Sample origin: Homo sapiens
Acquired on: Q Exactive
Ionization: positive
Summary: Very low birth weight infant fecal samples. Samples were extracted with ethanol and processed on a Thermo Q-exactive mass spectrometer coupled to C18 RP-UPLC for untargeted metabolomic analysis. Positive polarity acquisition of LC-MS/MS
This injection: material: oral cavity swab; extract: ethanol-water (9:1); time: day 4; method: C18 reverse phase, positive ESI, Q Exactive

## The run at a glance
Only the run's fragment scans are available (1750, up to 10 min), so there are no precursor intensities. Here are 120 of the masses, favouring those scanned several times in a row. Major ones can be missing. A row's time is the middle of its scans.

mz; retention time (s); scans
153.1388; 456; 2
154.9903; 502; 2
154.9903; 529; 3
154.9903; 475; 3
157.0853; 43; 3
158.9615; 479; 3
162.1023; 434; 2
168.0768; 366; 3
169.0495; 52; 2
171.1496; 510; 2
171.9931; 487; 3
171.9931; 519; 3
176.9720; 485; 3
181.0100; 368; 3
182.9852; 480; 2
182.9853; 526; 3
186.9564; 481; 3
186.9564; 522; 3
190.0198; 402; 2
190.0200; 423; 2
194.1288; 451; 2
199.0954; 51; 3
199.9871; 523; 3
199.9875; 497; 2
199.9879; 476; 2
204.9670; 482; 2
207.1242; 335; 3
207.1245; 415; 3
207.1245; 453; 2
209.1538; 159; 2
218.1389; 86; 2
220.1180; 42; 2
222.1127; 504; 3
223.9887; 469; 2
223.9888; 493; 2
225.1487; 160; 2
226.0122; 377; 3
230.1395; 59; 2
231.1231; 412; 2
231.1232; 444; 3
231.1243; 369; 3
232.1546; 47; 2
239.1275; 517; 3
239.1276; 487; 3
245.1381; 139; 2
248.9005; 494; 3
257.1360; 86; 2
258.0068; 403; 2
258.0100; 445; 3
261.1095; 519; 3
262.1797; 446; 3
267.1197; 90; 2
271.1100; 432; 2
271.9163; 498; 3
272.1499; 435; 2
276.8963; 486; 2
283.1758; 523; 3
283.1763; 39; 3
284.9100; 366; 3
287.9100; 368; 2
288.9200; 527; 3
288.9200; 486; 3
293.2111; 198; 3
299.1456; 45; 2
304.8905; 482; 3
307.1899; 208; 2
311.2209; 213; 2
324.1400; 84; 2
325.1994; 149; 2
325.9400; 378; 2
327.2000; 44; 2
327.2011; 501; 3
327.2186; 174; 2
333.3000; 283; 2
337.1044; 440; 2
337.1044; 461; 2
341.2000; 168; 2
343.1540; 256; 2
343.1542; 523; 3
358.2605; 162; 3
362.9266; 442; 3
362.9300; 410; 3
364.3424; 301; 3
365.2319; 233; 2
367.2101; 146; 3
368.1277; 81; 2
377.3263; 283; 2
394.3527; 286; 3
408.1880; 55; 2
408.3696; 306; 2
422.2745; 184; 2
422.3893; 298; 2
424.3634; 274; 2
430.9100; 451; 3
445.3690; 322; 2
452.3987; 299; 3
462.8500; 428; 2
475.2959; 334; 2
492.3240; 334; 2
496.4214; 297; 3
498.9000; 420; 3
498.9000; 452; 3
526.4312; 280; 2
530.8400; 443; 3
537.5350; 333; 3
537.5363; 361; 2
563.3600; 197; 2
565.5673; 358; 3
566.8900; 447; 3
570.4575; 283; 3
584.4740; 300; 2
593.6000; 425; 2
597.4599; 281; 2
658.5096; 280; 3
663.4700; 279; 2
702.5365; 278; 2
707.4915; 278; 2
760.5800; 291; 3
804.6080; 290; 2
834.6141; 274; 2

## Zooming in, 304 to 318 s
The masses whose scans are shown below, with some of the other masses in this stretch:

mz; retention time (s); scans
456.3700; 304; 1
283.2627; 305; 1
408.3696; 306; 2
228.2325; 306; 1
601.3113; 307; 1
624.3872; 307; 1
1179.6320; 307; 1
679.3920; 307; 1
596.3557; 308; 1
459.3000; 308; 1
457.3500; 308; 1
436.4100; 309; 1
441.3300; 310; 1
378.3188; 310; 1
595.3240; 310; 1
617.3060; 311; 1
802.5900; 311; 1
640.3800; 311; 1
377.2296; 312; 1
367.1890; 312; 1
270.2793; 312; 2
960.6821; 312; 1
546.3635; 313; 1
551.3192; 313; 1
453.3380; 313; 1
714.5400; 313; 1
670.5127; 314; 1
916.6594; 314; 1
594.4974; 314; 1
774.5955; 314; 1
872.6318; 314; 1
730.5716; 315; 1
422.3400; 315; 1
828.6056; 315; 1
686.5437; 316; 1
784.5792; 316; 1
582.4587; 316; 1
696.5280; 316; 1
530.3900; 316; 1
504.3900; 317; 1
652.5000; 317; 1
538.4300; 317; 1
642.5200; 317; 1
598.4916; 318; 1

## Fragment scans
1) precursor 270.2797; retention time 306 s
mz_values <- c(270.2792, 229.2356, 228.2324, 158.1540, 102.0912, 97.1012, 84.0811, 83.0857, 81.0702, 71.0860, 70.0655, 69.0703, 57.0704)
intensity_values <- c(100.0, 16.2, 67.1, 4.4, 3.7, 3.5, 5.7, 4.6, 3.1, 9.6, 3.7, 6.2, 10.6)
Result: C17H36NO+; most likely C17H35NO as [M+H]+. No structure assigned. Confidence 0.97.
Assigned peaks: 270.2792 = precursor; 228.2324 = C14H30NO+ (C3H6 lost); 158.1540 = C9H20NO+; 102.0912 = C5H12NO+; 97.1012 = C7H13+; 84.0811 = C5H10N+; 83.0857 = C6H11+; 81.0702 = C6H9+; 71.0860 = C5H11+; 70.0655 = C4H8N+; 69.0703 = C5H9+; 57.0704 = C4H9+

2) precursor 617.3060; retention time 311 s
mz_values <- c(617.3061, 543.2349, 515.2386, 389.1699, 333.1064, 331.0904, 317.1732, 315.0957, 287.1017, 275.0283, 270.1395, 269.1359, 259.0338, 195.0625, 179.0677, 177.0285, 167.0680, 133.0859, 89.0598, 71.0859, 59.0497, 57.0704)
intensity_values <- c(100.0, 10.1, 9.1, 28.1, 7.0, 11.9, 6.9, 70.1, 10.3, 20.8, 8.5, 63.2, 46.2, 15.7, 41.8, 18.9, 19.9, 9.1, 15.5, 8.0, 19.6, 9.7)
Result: By mass alone: 89.0598 C4H9O2+, 71.0859 C5H11+, 59.0497 C3H7O+, 57.0704 C4H9+. Often a marker: 89.0598 (polyethylene glycol unit); isomers are possible. No formula scored well. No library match.

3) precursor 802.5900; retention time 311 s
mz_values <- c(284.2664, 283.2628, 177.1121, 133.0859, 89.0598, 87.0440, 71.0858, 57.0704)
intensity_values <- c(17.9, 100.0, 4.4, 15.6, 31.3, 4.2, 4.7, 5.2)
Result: Likely CCCCCCCCCCCCCCCC(=O)OCCOCCOCCOCCOCCOCCOCCOCCOCCOCCOCCOCCO or a close isomer (C40H80O14, [M+NH4]+). Confidence 0.72. Class: Fatty Acyls.
Assigned peaks: 283.2628 = C18H35O2+; 177.1121 = C8H17O4+; 133.0859 = C6H13O3+; 89.0598 = C4H9O2+; 87.0440 = C4H7O2+; 71.0858 = C5H11+; 57.0704 = C4H9+

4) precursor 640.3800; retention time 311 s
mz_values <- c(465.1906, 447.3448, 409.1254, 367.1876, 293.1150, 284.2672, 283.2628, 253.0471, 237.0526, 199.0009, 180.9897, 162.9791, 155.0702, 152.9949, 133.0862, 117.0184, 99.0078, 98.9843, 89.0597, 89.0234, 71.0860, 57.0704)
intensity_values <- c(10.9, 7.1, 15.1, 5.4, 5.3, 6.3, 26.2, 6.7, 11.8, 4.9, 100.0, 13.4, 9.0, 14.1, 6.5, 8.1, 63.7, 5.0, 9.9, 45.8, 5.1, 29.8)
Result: By mass alone: 99.0078 C4H3O3+, 89.0597 C4H9O2+, 89.0234 C3H5O3+, 71.0860 C5H11+, 57.0704 C4H9+. No formula scored well. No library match.

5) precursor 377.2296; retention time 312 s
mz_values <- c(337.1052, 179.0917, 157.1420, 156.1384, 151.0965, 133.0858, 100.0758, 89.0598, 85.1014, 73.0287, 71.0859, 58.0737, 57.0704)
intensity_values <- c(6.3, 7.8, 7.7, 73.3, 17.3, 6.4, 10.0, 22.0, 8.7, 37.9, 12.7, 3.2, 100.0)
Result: Best ion formula, uncertain: C22H33O5+. May be an in-source fragment. Confidence 0.61.
Assigned peaks: 179.0917 = C7H15O5+; 151.0965 = C6H15O4+; 85.1014 = C6H13+; 73.0287 = C3H5O2+; 71.0859 = C5H11+; 57.0704 = C4H9+

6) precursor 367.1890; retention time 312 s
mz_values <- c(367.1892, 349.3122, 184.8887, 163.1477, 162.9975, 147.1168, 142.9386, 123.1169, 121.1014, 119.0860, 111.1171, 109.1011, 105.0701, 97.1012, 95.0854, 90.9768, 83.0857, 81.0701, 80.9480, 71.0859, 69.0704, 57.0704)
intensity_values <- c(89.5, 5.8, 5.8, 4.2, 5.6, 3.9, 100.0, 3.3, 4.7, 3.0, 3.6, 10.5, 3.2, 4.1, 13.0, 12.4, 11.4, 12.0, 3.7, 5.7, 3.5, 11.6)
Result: By mass alone: 109.1011 C8H13+, 95.0854 C7H11+, 83.0857 C6H11+, 81.0701 C6H9+, 71.0859 C5H11+, 57.0704 C4H9+. No formula scored well. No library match.

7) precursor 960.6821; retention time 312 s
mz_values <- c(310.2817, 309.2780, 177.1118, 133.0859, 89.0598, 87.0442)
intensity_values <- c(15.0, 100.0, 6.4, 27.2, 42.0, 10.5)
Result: By mass alone: 89.0598 C4H9O2+, 87.0442 C4H7O2+. Often a marker: 89.0598 (polyethylene glycol unit); isomers are possible. No formula scored well. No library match.

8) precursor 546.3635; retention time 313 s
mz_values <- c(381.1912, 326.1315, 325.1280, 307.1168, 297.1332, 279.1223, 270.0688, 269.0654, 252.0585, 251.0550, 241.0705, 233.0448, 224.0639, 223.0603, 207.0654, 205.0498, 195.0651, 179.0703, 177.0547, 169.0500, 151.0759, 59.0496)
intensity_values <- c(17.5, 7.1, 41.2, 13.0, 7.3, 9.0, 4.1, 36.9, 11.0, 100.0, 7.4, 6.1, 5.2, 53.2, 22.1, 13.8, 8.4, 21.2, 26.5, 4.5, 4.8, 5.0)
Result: C28H52NO9+; most likely C28H48O9 as [M+NH4]+. No structure assigned. Confidence 0.88.
Assigned peaks: 297.1332 = C15H21O6+; 279.1223 = C15H19O5+; 269.0654 = C12H13O7+; 251.0550 = C12H11O6+; 241.0705 = C11H13O6+; 233.0448 = C12H9O5+; 223.0603 = C11H11O5+; 207.0654 = C11H11O4+; 205.0498 = C11H9O4+; 195.0651 = C10H11O4+; 179.0703 = C10H11O3+; 177.0547 = C10H9O3+; 169.0500 = C8H9O4+; 151.0759 = C9H11O2+; 59.0496 = C3H7O+

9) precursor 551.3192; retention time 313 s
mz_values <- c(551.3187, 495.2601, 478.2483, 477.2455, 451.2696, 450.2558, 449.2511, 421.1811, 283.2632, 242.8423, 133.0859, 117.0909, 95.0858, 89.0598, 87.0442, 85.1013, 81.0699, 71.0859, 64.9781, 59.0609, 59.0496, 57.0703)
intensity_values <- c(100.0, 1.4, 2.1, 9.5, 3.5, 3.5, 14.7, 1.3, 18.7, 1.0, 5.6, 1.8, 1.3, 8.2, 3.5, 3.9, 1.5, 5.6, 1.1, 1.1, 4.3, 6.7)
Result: Appears at about the same time as scan 8, and together they fit one molecule, C28H48O9, as [M+NH4]+ there and [M+Na]+ here. So this ion is probably C28H48NaO9+.
Assigned peaks: 551.3187 = precursor; 495.2601 = C24H40NaO9+ (C4H8 lost); 477.2455 = C24H38NaO8+ (C4H10O lost); 421.1811 = C20H30NaO8+; 283.2632 = C18H35O2+; 133.0859 = C6H13O3+; 117.0909 = C6H13O2+; 95.0858 = C7H11+; 89.0598 = C4H9O2+; 87.0442 = C4H7O2+; 85.1013 = C6H13+; 81.0699 = C6H9+; 71.0859 = C5H11+; 59.0496 = C3H7O+; 57.0703 = C4H9+

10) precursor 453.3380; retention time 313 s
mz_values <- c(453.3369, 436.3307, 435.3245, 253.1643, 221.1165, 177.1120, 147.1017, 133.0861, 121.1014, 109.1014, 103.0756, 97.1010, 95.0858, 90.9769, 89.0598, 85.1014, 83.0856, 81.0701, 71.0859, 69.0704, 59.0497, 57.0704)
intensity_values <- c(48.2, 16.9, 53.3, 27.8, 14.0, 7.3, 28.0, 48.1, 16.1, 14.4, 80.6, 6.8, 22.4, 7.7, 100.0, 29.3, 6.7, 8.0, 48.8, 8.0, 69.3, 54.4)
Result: Best ion formula, uncertain: C30H45O3+. A better scan would help confirm this. Confidence 0.87.
Assigned peaks: 453.3369 = precursor; 435.3245 = C30H43O2+ (H2O lost); 221.1165 = C13H17O3+; 147.1017 = C7H15O3+; 121.1014 = C9H13+; 109.1014 = C8H13+; 103.0756 = C5H11O2+; 97.1010 = C7H13+; 95.0858 = C7H11+; 85.1014 = C6H13+; 83.0856 = C6H11+; 81.0701 = C6H9+; 71.0859 = C5H11+; 69.0704 = C5H9+; 59.0497 = C3H7O+; 57.0704 = C4H9+

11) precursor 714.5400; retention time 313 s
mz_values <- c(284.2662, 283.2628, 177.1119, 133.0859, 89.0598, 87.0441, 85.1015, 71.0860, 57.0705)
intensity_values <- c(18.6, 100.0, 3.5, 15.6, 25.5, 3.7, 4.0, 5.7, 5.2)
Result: Likely CCCCCCCCCCCCCCCC(=O)OCCOCCOCCOCCOCCOCCOCCOCCOCCOCCO or a close isomer (C36H72O12, [M+NH4]+). Confidence 0.73.
Assigned peaks: 283.2628 = C18H35O2+; 133.0859 = C6H13O3+; 89.0598 = C4H9O2+; 71.0860 = C5H11+; 57.0705 = C4H9+

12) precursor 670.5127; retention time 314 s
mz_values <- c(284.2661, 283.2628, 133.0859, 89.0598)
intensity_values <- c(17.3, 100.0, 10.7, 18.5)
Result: Likely CCCCCCCCCCCCCCCC(=O)OCCOCCOCCOCCOCCOCCOCCOCCOCCO or a close isomer (C34H68O11, [M+NH4]+). Confidence 0.70.
Assigned peaks: 283.2628 = C18H35O2+; 133.0859 = C6H13O3+; 89.0598 = C4H9O2+

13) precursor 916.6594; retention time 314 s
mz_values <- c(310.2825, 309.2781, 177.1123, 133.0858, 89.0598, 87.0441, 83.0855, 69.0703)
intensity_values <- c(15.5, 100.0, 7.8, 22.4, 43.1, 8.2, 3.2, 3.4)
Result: Likely CCCCCCCCC=CCCCCCCCC(=O)OCCOCCOCCOCCOCCOCCOCCOCCOCCOCCOCCOCCOCCOCCO or a close isomer (C46H90O16, [M+NH4]+). Confidence 0.74.
Assigned peaks: 309.2781 = C20H37O2+; 177.1123 = C8H17O4+; 133.0858 = C6H13O3+; 89.0598 = C4H9O2+; 87.0441 = C4H7O2+

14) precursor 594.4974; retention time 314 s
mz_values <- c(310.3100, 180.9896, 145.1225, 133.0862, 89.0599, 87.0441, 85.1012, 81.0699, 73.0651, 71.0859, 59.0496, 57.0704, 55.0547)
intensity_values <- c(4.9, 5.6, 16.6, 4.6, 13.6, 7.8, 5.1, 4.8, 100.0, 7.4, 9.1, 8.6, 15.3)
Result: Best ion formula, uncertain: C32H68NO8+. Confidence 0.52.
Assigned peaks: 310.3100 = C20H40NO+; 145.1225 = C8H17O2+; 87.0441 = C4H7O2+; 85.1012 = C6H13+; 81.0699 = C6H9+; 73.0651 = C4H9O+; 71.0859 = C5H11+; 59.0496 = C3H7O+; 57.0704 = C4H9+; 55.0547 = C4H7+
Possible structures for C32H64O8 [M+NH4]+ (probability): 0.32 1,6,11,16,21,26,31,36-octaoxacyclotetracontane, C1CCOCCCCOCCCCOCCCCOCCCCOCCCCOCCCCOCCCCOC1; 0.68 something else

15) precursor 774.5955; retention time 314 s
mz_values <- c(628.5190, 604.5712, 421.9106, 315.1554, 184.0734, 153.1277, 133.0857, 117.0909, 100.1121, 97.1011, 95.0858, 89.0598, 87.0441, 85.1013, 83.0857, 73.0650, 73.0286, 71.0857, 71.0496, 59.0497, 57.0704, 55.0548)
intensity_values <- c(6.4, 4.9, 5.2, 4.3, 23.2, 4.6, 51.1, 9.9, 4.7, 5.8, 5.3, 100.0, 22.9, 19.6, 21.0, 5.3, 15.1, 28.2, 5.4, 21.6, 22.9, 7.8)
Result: Best ion formula, uncertain: C39H84NO13+. Confidence 0.57.
Assigned peaks: 628.5190 = C36H70NO7+; 153.1277 = C10H17O+; 133.0857 = C6H13O3+; 117.0909 = C6H13O2+; 97.1011 = C7H13+; 95.0858 = C7H11+; 89.0598 = C4H9O2+; 87.0441 = C4H7O2+; 85.1013 = C6H13+; 83.0857 = C6H11+; 73.0650 = C4H9O+; 73.0286 = C3H5O2+; 71.0857 = C5H11+; 71.0496 = C4H7O+; 59.0497 = C3H7O+; 57.0704 = C4H9+; 55.0548 = C4H7+
Possible structures for C39H80O13 [M+NH4]+ (probability): 0.49 CCCCCCCCCCCCCCCOCCOCCOCCOCCOCCOCCOCCOCCOCCOCCOCCOCCO; 0.51 something else

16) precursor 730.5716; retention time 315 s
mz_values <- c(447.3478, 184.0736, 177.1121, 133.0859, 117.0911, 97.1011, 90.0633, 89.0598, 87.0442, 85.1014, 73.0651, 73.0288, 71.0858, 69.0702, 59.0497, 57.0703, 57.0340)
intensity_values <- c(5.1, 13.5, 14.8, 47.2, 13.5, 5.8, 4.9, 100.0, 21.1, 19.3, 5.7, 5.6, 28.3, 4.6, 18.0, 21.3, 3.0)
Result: [M+NH4]+ of C37H76O12; a weak lead is CCCCCCCCCCCCCCCOCCOCCOCCOCCOCCOCCOCCOCCOCCOCCOCCO or something close to it. Confidence 0.51.
Assigned peaks: 177.1121 = C8H17O4+; 133.0859 = C6H13O3+; 117.0911 = C6H13O2+; 97.1011 = C7H13+; 89.0598 = C4H9O2+; 87.0442 = C4H7O2+; 85.1014 = C6H13+; 73.0651 = C4H9O+; 73.0288 = C3H5O2+; 71.0858 = C5H11+; 69.0702 = C5H9+; 59.0497 = C3H7O+; 57.0703 = C4H9+

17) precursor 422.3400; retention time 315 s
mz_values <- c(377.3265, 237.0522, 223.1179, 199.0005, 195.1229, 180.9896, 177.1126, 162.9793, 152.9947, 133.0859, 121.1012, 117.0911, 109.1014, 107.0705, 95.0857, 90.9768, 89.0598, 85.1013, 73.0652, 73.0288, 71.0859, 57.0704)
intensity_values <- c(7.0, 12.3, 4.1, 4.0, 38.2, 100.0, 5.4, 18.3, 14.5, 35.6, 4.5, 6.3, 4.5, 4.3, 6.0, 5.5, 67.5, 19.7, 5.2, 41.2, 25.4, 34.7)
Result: By mass alone: 95.0857 C7H11+, 89.0598 C4H9O2+, 85.1013 C6H13+, 73.0288 C3H5O2+, 71.0859 C5H11+, 57.0704 C4H9+. Often a marker: 89.0598 (polyethylene glycol unit); isomers are possible. No formula scored well. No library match.

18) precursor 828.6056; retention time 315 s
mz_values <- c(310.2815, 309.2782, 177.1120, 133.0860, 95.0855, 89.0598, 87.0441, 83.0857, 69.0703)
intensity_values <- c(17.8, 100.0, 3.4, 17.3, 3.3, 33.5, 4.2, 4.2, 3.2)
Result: [M+NH4]+ of C42H82O14; a weak lead is CCCCCCCCC=CCCCCCCCC(=O)OCCOCCOCCOCCOCCOCCOCCOCCOCCOCCOCCOCCO or something close to it. Confidence 0.69.
Assigned peaks: 309.2782 = C20H37O2+; 133.0860 = C6H13O3+; 89.0598 = C4H9O2+; 87.0441 = C4H7O2+; 83.0857 = C6H11+

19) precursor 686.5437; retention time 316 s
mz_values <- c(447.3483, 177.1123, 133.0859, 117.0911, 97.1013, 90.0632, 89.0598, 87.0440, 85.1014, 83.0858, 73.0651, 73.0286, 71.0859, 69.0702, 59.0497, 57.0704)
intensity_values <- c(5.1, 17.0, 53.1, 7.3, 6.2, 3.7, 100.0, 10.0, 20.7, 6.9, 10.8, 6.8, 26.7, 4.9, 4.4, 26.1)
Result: [M+NH4]+ of C35H72O11; a weak lead is CCCCCCCCCCCCCCCOCCOCCOCCOCCOCCOCCOCCOCCOCCOCCO or something close to it. Confidence 0.53. Class: Organooxygen compounds.
Assigned peaks: 177.1123 = C8H17O4+; 133.0859 = C6H13O3+; 117.0911 = C6H13O2+; 97.1013 = C7H13+; 89.0598 = C4H9O2+; 87.0440 = C4H7O2+; 85.1014 = C6H13+; 83.0858 = C6H11+; 73.0651 = C4H9O+; 73.0286 = C3H5O2+; 71.0859 = C5H11+; 69.0702 = C5H9+; 59.0497 = C3H7O+; 57.0704 = C4H9+
Possible structures for C35H72O11 [M+NH4]+ (probability): 0.40 CCCCCCCCCCCCCCCOCCOCCOCCOCCOCCOCCOCCOCCOCCOCCO; 0.60 something else

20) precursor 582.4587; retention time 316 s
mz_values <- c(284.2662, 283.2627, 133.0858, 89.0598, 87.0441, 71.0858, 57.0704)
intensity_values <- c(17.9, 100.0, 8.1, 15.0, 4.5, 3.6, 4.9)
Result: Likely CCCCCCCCCCCCCCCC(=O)OCCOCCOCCOCCOCCOCCOCCO or a close isomer (C30H60O9, [M+NH4]+). Confidence 0.71.
Assigned peaks: 283.2627 = C18H35O2+; 133.0858 = C6H13O3+; 89.0598 = C4H9O2+; 87.0441 = C4H7O2+; 57.0704 = C4H9+

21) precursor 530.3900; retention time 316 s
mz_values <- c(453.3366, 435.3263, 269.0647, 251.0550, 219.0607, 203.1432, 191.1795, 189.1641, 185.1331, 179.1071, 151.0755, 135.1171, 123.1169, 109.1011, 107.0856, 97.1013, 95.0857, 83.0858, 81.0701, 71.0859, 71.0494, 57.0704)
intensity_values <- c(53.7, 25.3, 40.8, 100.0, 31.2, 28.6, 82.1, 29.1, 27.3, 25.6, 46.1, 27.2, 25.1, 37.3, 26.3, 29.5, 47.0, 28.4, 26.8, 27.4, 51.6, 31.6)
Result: By mass alone: 135.1171 C10H15+, 123.1169 C9H15+, 109.1011 C8H13+, 107.0856 C8H11+, 97.1013 C7H13+, 95.0857 C7H11+, 83.0858 C6H11+, 81.0701 C6H9+, 71.0859 C5H11+, 57.0704 C4H9+. No formula scored well. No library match.

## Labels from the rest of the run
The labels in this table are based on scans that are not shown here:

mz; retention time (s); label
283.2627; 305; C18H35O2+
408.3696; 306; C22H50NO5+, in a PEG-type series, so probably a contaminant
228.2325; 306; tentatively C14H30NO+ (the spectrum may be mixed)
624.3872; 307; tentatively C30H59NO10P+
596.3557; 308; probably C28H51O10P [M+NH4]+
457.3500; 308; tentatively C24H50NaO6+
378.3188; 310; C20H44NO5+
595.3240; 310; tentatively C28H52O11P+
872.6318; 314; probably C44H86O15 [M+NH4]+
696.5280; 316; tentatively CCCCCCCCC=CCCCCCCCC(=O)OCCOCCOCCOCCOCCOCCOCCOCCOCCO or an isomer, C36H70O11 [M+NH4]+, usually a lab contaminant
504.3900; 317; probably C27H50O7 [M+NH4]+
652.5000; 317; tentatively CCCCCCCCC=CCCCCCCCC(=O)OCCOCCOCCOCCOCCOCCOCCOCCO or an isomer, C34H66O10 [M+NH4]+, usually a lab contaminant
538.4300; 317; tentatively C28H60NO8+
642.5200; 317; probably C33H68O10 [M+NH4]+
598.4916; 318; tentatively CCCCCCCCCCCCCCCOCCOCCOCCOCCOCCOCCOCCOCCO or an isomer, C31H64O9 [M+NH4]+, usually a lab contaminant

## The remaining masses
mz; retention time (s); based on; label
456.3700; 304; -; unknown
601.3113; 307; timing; probably [M+Na]+ of the molecule that gives 596.3557 (C28H51O10P)
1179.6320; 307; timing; probably [2M+Na]+ of the molecule that gives 596.3557 (C28H51O10P)
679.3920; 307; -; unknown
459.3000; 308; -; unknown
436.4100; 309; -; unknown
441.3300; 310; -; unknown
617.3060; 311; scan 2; unknown
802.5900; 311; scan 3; likely CCCCCCCCCCCCCCCC(=O)OCCOCCOCCOCCOCCOCCOCCOCCOCCOCCOCCOCCO or an isomer, C40H80O14 [M+NH4]+, usually a lab contaminant
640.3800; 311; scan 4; unknown
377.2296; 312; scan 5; tentatively C22H33O5+
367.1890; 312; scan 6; unknown
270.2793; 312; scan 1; probably C17H35NO [M+H]+
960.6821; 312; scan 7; unknown
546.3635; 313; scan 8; probably C28H48O9 [M+NH4]+
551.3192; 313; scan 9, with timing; probably [M+Na]+ of the molecule that gives 546.3635 (C28H48O9)
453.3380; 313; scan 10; tentatively C30H45O3+
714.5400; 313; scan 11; likely CCCCCCCCCCCCCCCC(=O)OCCOCCOCCOCCOCCOCCOCCOCCOCCOCCO or an isomer, C36H72O12 [M+NH4]+, usually a lab contaminant
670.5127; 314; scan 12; likely CCCCCCCCCCCCCCCC(=O)OCCOCCOCCOCCOCCOCCOCCOCCOCCO or an isomer, C34H68O11 [M+NH4]+, usually a lab contaminant
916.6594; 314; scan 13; likely CCCCCCCCC=CCCCCCCCC(=O)OCCOCCOCCOCCOCCOCCOCCOCCOCCOCCOCCOCCOCCOCCO or an isomer, C46H90O16 [M+NH4]+, usually a lab contaminant
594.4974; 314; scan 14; tentatively C32H68NO8+
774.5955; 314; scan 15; tentatively C39H84NO13+
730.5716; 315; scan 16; tentatively CCCCCCCCCCCCCCCOCCOCCOCCOCCOCCOCCOCCOCCOCCOCCOCCO or an isomer, C37H76O12 [M+NH4]+, usually a lab contaminant
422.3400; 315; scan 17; unknown
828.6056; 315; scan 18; tentatively CCCCCCCCC=CCCCCCCCC(=O)OCCOCCOCCOCCOCCOCCOCCOCCOCCOCCOCCOCCO or an isomer, C42H82O14 [M+NH4]+, usually a lab contaminant
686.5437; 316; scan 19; tentatively CCCCCCCCCCCCCCCOCCOCCOCCOCCOCCOCCOCCOCCOCCOCCO or an isomer, C35H72O11 [M+NH4]+, usually a lab contaminant
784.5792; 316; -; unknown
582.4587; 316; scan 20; likely CCCCCCCCCCCCCCCC(=O)OCCOCCOCCOCCOCCOCCOCCO or an isomer, C30H60O9 [M+NH4]+, usually a lab contaminant
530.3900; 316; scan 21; unknown

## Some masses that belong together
- At 308 s, 3 masses probably come from one molecule, C28H51O10P: 596.3557 [M+NH4]+, 601.3113 [M+Na]+ and 1179.6320 [2M+Na]+.
- At 313 s, 2 masses probably come from one molecule, C28H48O9: 546.3635 [M+NH4]+ and 551.3192 [M+Na]+.